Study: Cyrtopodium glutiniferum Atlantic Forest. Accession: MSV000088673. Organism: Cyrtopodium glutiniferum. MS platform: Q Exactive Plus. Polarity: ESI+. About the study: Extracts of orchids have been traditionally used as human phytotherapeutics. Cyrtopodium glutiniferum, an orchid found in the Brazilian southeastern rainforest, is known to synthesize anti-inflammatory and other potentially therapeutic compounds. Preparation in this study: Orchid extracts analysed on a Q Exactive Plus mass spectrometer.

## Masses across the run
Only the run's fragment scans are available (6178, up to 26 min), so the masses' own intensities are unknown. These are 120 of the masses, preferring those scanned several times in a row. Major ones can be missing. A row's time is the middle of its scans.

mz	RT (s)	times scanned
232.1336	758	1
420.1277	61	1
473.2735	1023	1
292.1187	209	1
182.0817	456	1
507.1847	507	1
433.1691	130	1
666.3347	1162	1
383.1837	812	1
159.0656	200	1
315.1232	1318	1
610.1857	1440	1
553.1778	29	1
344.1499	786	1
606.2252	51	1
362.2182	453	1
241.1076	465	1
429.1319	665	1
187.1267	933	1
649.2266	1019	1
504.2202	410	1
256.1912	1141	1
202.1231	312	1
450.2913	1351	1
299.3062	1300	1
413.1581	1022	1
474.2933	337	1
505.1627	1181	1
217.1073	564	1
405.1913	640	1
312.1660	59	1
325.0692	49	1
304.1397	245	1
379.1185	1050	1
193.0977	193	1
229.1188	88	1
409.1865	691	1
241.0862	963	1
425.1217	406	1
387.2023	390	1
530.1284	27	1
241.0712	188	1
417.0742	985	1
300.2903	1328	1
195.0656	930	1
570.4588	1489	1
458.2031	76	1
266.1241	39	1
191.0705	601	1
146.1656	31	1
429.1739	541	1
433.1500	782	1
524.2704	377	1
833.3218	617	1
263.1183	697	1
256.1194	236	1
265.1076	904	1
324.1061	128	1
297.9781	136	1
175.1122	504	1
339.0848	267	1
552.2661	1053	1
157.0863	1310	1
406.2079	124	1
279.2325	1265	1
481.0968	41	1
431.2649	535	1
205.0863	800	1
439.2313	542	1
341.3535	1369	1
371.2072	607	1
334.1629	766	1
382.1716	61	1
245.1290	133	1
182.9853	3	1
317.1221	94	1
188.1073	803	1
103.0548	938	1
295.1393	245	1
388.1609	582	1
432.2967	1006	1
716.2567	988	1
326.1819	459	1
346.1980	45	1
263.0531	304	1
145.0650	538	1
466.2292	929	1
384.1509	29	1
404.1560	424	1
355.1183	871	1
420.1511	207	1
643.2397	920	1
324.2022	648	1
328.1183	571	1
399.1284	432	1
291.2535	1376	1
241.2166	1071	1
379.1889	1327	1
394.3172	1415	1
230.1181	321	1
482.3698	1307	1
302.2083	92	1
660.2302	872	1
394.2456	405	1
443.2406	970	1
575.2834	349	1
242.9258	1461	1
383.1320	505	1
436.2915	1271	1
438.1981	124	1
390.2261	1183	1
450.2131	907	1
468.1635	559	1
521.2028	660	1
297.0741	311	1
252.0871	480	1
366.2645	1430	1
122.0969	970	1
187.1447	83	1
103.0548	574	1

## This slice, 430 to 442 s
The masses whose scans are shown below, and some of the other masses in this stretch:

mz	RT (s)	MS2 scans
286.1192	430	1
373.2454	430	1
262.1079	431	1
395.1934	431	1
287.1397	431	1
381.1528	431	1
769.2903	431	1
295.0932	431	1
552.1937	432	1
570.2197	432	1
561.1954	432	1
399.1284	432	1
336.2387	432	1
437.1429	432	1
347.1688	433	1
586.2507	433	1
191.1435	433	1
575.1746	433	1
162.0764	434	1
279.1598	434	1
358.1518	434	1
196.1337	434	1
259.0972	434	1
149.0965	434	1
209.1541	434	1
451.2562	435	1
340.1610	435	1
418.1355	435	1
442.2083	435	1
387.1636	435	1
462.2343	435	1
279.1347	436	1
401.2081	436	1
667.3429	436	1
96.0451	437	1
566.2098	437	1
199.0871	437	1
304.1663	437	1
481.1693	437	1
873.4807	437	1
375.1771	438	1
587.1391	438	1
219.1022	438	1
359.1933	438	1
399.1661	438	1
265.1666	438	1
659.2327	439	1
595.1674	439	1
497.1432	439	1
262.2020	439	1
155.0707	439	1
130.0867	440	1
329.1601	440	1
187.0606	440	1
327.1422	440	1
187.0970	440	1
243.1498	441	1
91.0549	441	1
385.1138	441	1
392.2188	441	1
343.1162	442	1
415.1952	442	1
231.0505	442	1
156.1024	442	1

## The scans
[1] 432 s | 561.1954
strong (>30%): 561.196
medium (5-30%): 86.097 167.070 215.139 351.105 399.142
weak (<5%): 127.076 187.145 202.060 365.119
Small ions: 127.076 C7H11O2+, 86.097 C5H12N+. Commonly read as 86.097 (leucine or isoleucine immonium), though other structures fit. Formula: undetermined. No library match.

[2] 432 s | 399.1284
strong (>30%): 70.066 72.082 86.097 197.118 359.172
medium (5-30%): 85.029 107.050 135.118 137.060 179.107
Small ions: 135.118 C10H15+, 107.050 C7H7O+, 86.097 C5H12N+, 85.029 C4H5O2+, 72.082 C4H10N+. Commonly read as 86.097 (leucine or isoleucine immonium), though other structures fit. Formula: undetermined. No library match.

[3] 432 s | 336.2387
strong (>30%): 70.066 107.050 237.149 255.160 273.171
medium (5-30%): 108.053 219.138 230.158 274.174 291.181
Tentative composition C16H34NO6+.
Annotated peaks: 291.181 = C14H27O6+ (loss of C2H7N); 273.171 = C14H25O5+; 255.160 = C14H23O4+; 237.149 = C14H21O3+; 219.138 = C14H19O2+; 107.050 = C7H7O+

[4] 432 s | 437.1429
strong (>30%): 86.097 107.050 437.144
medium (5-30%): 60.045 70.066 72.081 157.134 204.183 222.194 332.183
Small ions: 157.134 C8H17N2O+, 107.050 C7H7O+, 86.097 C5H12N+, 72.081 C4H10N+, 70.066 C4H8N+, 60.045 C2H6NO+. Commonly read as 86.097 (leucine or isoleucine immonium), 70.066 (proline immonium), though other structures fit. Formula: undetermined. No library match.

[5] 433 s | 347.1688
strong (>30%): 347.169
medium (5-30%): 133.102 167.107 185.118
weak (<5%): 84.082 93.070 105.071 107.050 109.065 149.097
Small ions: 149.097 C10H13O+, 133.102 C10H13+, 109.065 C7H9O+, 107.050 C7H7O+, 105.071 C8H9+, 93.070 C7H9+, 84.082 C5H10N+. Commonly read as 84.082 (lysine or pipecolate immonium), though other structures fit. Formula: undetermined. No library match.

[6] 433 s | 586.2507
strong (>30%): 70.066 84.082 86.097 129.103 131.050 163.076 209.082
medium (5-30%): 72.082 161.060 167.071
Tentative composition C27H40NO13+.
Annotated peaks: 209.082 = C11H13O4+; 167.071 = C9H11O3+; 163.076 = C10H11O2+; 161.060 = C10H9O2+; 131.050 = C9H7O+

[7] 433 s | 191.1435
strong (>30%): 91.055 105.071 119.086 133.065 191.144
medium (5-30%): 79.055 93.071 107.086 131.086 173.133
Ion formula C13H19O+; adduct and structure open.
Annotated peaks: 191.144 = C13H19O+ (precursor); 173.133 = C13H17+ (loss of H2O); 133.065 = C9H9O+ (loss of C4H10); 131.086 = C10H11+ (loss of C3H8O); 119.086 = C9H11+ (loss of C4H8O); 107.086 = C8H11+ (loss of C5H8O); 105.071 = C8H9+ (loss of C5H10O); 93.071 = C7H9+ (loss of C6H10O); 91.055 = C7H7+ (loss of C6H12O); 79.055 = C6H7+ (loss of C7H12O)

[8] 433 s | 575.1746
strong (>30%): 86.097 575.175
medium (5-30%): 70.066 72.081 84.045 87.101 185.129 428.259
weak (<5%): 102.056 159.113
Small ions: 86.097 C5H12N+, 84.045 C4H6NO+, 72.081 C4H10N+. Commonly read as 86.097 (leucine or isoleucine immonium), though other structures fit. Formula: undetermined. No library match.

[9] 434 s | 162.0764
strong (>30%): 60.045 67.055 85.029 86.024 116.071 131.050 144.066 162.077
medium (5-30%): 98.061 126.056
Ion formula C6H12NO4+; adduct and structure open.
Annotated peaks: 162.077 = C6H12NO4+ (precursor); 144.066 = C6H10NO3+ (loss of H2O); 126.056 = C6H8NO2+ (loss of 2 H2O); 116.071 = C5H10NO2+ (loss of CH2O2); 98.061 = C5H8NO+ (loss of CH2O2 + H2O); 86.024 = C3H4NO2+ (loss of C3H8O2); 85.029 = C4H5O2+ (loss of C2H7NO2); 67.055 = C5H7+ (loss of CH5NO4); 60.045 = C2H6NO+ (loss of C4H6O3)
Possible structures (probability): 2-amino-3,4,5,6-tetrahydroxyhexanal, NC(C=O)C(O)C(O)C(O)CO as [M+H-H2O]+: 0.11; Glucosamine, NC1C(O)OC(CO)C(O)C1O as [M+H-H2O]+: 0.05; 3-amino-2,3-dideoxy-scyllo-inosose, NC1CC(=O)C(O)C(O)C1O as [M+H]+: 0.03; not listed: 0.81

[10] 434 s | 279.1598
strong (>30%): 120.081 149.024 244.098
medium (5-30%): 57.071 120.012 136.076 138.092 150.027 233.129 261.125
Small ions: 120.081 C8H10N+. Commonly read as 120.081 (phenylalanine immonium), though other structures fit. Formula: undetermined. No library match.

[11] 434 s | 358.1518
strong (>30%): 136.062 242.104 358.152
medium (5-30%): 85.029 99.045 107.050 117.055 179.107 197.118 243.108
Tentatively OCC1OC(n2cnc3c(NCc4ccc(O)cc4)ncnc32)CC1O or a related isomer (C17H19N5O4, [M+H]+). Class: Purine nucleosides.
Annotated peaks: 358.152 = C17H20N5O4+ (precursor); 242.104 = C12H12N5O+ (loss of C5H8O3); 197.118 = C11H17O3+ (loss of C6H3N5O); 179.107 = C11H15O2+ (loss of C6H5N5O2); 136.062 = C5H6N5+; 117.055 = C5H9O3+; 107.050 = C7H7O+; 99.045 = C5H7O2+; 85.029 = C4H5O2+
Possible structures for C17H19N5O4 [M+H]+ (probability): OCC1OC(n2cnc3c(NCc4ccc(O)cc4)ncnc32)CC1O: 0.12; not listed: 0.88

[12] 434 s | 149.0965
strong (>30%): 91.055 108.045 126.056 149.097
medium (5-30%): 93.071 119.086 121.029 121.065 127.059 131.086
Ion formula C10H13O+; adduct and structure open.

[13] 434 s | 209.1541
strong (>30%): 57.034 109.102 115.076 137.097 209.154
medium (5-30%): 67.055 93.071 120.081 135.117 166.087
Formula candidates: C13H21O2+, score 0.87. Assuming C13H21O2+: fragments: 137.097 C9H13O+, 135.117 C10H15+, 115.076 C6H11O2+, 109.102 C8H13+, 93.071 C7H9+, 67.055 C5H7+, 57.034 C3H5O+. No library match.

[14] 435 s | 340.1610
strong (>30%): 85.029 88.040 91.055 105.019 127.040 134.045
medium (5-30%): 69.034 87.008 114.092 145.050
Small ions: 145.050 C6H9O4+, 127.040 C6H7O3+, 114.092 C6H12NO+, 105.019 C3H5O4+, 91.055 C7H7+, 88.040 C3H6NO2+, 87.008 C3H3O3+, 85.029 C4H5O2+. Commonly read as 91.055 (benzyl or tropylium), though other structures fit. Formula: undetermined. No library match.

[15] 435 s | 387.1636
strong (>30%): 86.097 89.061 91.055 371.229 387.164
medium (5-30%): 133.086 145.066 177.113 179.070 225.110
Losses from the precursor: C6H10O5 to 225.110. Small ions: 133.086 C6H13O3+, 91.055 C7H7+, 89.061 C4H9O2+, 86.097 C5H12N+. Commonly read as 133.086 (polyethylene glycol unit), 91.055 (benzyl or tropylium), 89.061 (polyethylene glycol unit), though other structures fit. Formula: undetermined. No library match.

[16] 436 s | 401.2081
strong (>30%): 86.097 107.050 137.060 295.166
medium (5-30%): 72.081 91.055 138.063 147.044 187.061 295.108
Ion C22H29N2O5+, likely [M+H]+ of C22H28N2O5; structure open. Class: Carboxylic acids and derivatives.
Annotated peaks: 295.166 = C15H23N2O4+ (loss of C7H6O); 187.061 = C8H11O5+; 147.044 = C9H7O2+; 137.060 = C8H9O2+; 107.050 = C7H7O+; 91.055 = C7H7+; 86.097 = C5H12N+; 72.081 = C4H10N+

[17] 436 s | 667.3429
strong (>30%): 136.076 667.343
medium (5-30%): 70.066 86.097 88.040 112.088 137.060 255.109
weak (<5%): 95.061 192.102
Small ions: 136.076 C8H10NO+, 112.088 C5H10N3+, 95.061 C5H7N2+, 88.040 C3H6NO2+, 86.097 C5H12N+. Commonly read as 136.076 (tyrosine immonium), 86.097 (leucine or isoleucine immonium), though other structures fit. Formula: undetermined. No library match.

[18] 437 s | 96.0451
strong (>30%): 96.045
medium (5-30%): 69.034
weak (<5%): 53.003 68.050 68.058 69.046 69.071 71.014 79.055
Losses from the precursor: HCN to 69.034, CO to 68.050. Formula: undetermined. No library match.

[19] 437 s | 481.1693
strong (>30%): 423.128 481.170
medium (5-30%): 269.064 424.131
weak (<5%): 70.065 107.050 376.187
Tentative composition C21H30NaO11+.
Annotated peaks: 481.170 = C21H30NaO11+ (precursor); 423.128 = C18H24NaO10+ (loss of C3H6O); 269.064 = C10H14NaO7+

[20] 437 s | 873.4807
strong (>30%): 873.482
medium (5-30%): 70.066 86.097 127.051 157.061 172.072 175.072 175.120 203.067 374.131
Small ions: 172.072 C6H10N3O3+, 157.061 C6H9N2O3+, 127.051 C5H7N2O2+, 86.097 C5H12N+, 70.066 C4H8N+. Commonly read as 86.097 (leucine or isoleucine immonium), 70.066 (proline immonium), though other structures fit. Formula: undetermined. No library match.

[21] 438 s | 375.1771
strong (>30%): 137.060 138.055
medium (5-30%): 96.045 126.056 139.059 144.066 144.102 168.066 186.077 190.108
Ion C16H27N2O8+, likely [M+H-H2O]+ of C16H28N2O9; structure open. This scan alone may not settle the call.
Annotated peaks: 190.108 = C8H16NO4+ (loss of C8H11NO4); 186.077 = C8H12NO4+ (loss of C8H15NO4); 168.066 = C8H10NO3+; 144.102 = C7H14NO2+; 144.066 = C6H10NO3+; 138.055 = C7H8NO2+; 137.060 = C8H9O2+; 126.056 = C6H8NO2+; 96.045 = C5H6NO+
Possible structures for C16H28N2O9 [M+H-H2O]+ (probability): CC(=O)NC1C(O)OC(CO)C(O)C1OC(C)C(=O)NC(C(=O)O)C(C)C (in silico): 0.13; not listed: 0.87

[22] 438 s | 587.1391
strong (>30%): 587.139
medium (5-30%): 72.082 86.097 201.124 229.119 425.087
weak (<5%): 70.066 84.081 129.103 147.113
Losses from the precursor: C6H10O5 to 425.087. Small ions: 129.103 C6H13N2O+, 86.097 C5H12N+, 84.081 C5H10N+, 72.082 C4H10N+, 70.066 C4H8N+. Commonly read as 86.097 (leucine or isoleucine immonium), 84.081 (lysine or pipecolate immonium), 70.066 (proline immonium), though other structures fit. Formula: undetermined. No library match.

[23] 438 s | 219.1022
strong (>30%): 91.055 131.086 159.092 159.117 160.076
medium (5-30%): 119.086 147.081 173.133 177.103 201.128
Ion formula C13H15O3+; adduct and structure open.

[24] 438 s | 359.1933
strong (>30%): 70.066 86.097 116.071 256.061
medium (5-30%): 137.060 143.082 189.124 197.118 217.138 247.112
Tentative composition C15H27N4O6+. The call may need more than this one scan.
Annotated peaks: 197.118 = C11H17O3+ (loss of C4H10N4O3); 189.124 = C8H17N2O3+ (loss of C7H10N2O3); 143.082 = C6H11N2O2+; 137.060 = C8H9O2+; 116.071 = C5H10NO2+; 86.097 = C5H12N+; 70.066 = C4H8N+

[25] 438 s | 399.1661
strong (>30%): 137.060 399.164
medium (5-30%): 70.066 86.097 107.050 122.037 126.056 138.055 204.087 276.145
Small ions: 138.055 C7H8NO2+, 126.056 C6H8NO2+, 107.050 C7H7O+, 86.097 C5H12N+. Formula: undetermined. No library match.

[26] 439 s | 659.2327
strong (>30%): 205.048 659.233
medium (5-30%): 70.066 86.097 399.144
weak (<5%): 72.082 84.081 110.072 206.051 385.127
Small ions: 110.072 C5H8N3+, 86.097 C5H12N+, 84.081 C5H10N+. Formula: undetermined. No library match.

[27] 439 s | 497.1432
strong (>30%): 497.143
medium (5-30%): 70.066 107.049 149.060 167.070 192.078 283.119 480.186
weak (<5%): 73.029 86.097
Small ions: 107.049 C7H7O+, 86.097 C5H12N+, 73.029 C3H5O2+. Commonly read as 86.097 (leucine or isoleucine immonium), though other structures fit. Formula: undetermined. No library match.

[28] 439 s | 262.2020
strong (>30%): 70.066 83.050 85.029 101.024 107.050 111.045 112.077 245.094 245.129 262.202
Formula: undetermined. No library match.

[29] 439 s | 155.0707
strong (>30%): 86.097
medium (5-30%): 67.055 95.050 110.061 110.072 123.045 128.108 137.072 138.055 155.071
Losses from the precursor: CH4O to 123.045, C2H4O2 to 95.050. Small ions: 123.045 C7H7O2+, 110.072 C5H8N3+, 110.061 C6H8NO+, 95.050 C6H7O+. Formula: undetermined. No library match.

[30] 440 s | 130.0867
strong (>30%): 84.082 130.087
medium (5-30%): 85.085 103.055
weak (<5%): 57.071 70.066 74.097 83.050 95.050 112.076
Ion formula C6H12NO2+; adduct and structure open.
Annotated peaks: 130.087 = C6H12NO2+ (precursor); 95.050 = C6H7O+ (loss of H2O + NH3); 84.082 = C5H10N+ (loss of CH2O2); 74.097 = C4H12N+ (loss of C2O2)

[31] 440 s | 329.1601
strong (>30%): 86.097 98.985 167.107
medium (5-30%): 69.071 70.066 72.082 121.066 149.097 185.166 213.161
Losses from the precursor: C6H10O5 to 167.107, C6H12O6 to 149.097. Small ions: 149.097 C10H13O+, 121.066 C8H9O+, 86.097 C5H12N+. Commonly read as 86.097 (leucine or isoleucine immonium), though other structures fit. Formula: undetermined. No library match.

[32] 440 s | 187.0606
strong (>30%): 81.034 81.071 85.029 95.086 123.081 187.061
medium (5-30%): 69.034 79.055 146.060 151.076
Ion formula C8H11O5+; adduct and structure open.
Annotated peaks: 187.061 = C8H11O5+ (precursor); 85.029 = C4H5O2+ (loss of C4H6O3); 81.071 = C6H9+ (loss of C2H2O5); 81.034 = C5H5O+ (loss of C3H6O4); 79.055 = C6H7+ (loss of C2H4O5); 69.034 = C4H5O+ (loss of C4H6O4)

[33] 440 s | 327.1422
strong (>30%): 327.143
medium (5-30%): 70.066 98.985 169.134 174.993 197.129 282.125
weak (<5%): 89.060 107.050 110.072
Small ions: 169.134 C9H17N2O+, 110.072 C5H8N3+, 107.050 C7H7O+, 89.060 C4H9O2+, 70.066 C4H8N+. Commonly read as 110.072 (histidine immonium), 70.066 (proline immonium), though other structures fit. Formula: undetermined. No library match.

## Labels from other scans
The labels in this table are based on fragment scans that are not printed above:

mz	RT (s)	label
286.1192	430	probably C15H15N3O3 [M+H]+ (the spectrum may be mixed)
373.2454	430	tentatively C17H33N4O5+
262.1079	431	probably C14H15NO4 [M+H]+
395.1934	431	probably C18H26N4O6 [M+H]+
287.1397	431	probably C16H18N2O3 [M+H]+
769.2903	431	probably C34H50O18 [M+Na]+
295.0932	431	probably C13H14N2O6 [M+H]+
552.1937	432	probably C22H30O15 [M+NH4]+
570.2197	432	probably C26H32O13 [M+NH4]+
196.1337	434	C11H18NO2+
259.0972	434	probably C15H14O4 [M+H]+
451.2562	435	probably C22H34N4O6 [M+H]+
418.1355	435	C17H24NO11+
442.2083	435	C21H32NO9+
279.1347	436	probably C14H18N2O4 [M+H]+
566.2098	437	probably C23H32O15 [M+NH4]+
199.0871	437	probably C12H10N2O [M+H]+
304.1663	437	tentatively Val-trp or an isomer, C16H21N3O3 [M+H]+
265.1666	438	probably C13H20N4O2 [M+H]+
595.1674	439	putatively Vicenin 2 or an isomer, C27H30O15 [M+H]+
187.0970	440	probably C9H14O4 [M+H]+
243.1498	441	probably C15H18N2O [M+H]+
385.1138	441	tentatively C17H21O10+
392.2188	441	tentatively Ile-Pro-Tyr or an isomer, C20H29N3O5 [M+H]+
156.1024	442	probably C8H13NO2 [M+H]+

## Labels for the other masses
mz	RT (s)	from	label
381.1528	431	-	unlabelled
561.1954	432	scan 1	unlabelled
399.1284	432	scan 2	unlabelled
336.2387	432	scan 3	tentatively C16H34NO6+
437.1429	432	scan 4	unlabelled
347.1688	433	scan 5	unlabelled
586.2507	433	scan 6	tentatively C27H40NO13+
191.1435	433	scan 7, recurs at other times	C13H19O+ (perhaps background, or a peak's tail)
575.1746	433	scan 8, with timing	probably [M+Na]+ of the molecule that gives 570.2197 (C26H32O13)
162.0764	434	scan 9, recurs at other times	C6H12NO4+ (perhaps background, or a peak's tail)
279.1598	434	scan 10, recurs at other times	unlabelled (perhaps background, or a peak's tail)
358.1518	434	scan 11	tentatively OCC1OC(n2cnc3c(NCc4ccc(O)cc4)ncnc32)CC1O or an isomer, C17H19N5O4 [M+H]+
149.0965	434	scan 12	probably C10H13O+
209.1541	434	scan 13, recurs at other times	unlabelled (perhaps background, or a peak's tail)
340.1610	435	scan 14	unlabelled
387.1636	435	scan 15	unlabelled
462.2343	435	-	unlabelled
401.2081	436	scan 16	probably C22H28N2O5 [M+H]+
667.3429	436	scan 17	unlabelled
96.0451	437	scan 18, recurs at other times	unlabelled (perhaps background, or a peak's tail)
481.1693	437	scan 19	tentatively C21H30NaO11+
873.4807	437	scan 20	unlabelled
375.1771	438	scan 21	probably C16H28N2O9 [M+H-H2O]+
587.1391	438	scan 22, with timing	probably [M+K]+ of the molecule that gives 566.2098 (C23H32O15)
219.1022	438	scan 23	probably C13H15O3+
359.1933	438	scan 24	tentatively C15H27N4O6+
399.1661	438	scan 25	unlabelled
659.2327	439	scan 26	unlabelled
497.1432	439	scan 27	unlabelled
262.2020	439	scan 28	unlabelled
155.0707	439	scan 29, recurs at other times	unlabelled (perhaps background, or a peak's tail)
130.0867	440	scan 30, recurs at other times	C6H12NO2+ (perhaps background, or a peak's tail)
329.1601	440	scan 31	unlabelled
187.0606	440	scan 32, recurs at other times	C8H11O5+ (perhaps background, or a peak's tail)
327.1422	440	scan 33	unlabelled
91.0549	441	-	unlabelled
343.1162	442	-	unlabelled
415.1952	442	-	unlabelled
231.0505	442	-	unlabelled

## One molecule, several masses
- At 432 s, 2 masses probably come from one molecule, C26H32O13: 570.2197 [M+NH4]+ and 575.1746 [M+Na]+.
- At 437 s, 2 masses probably come from one molecule, C23H32O15: 566.2098 [M+NH4]+ and 587.1391 [M+K]+.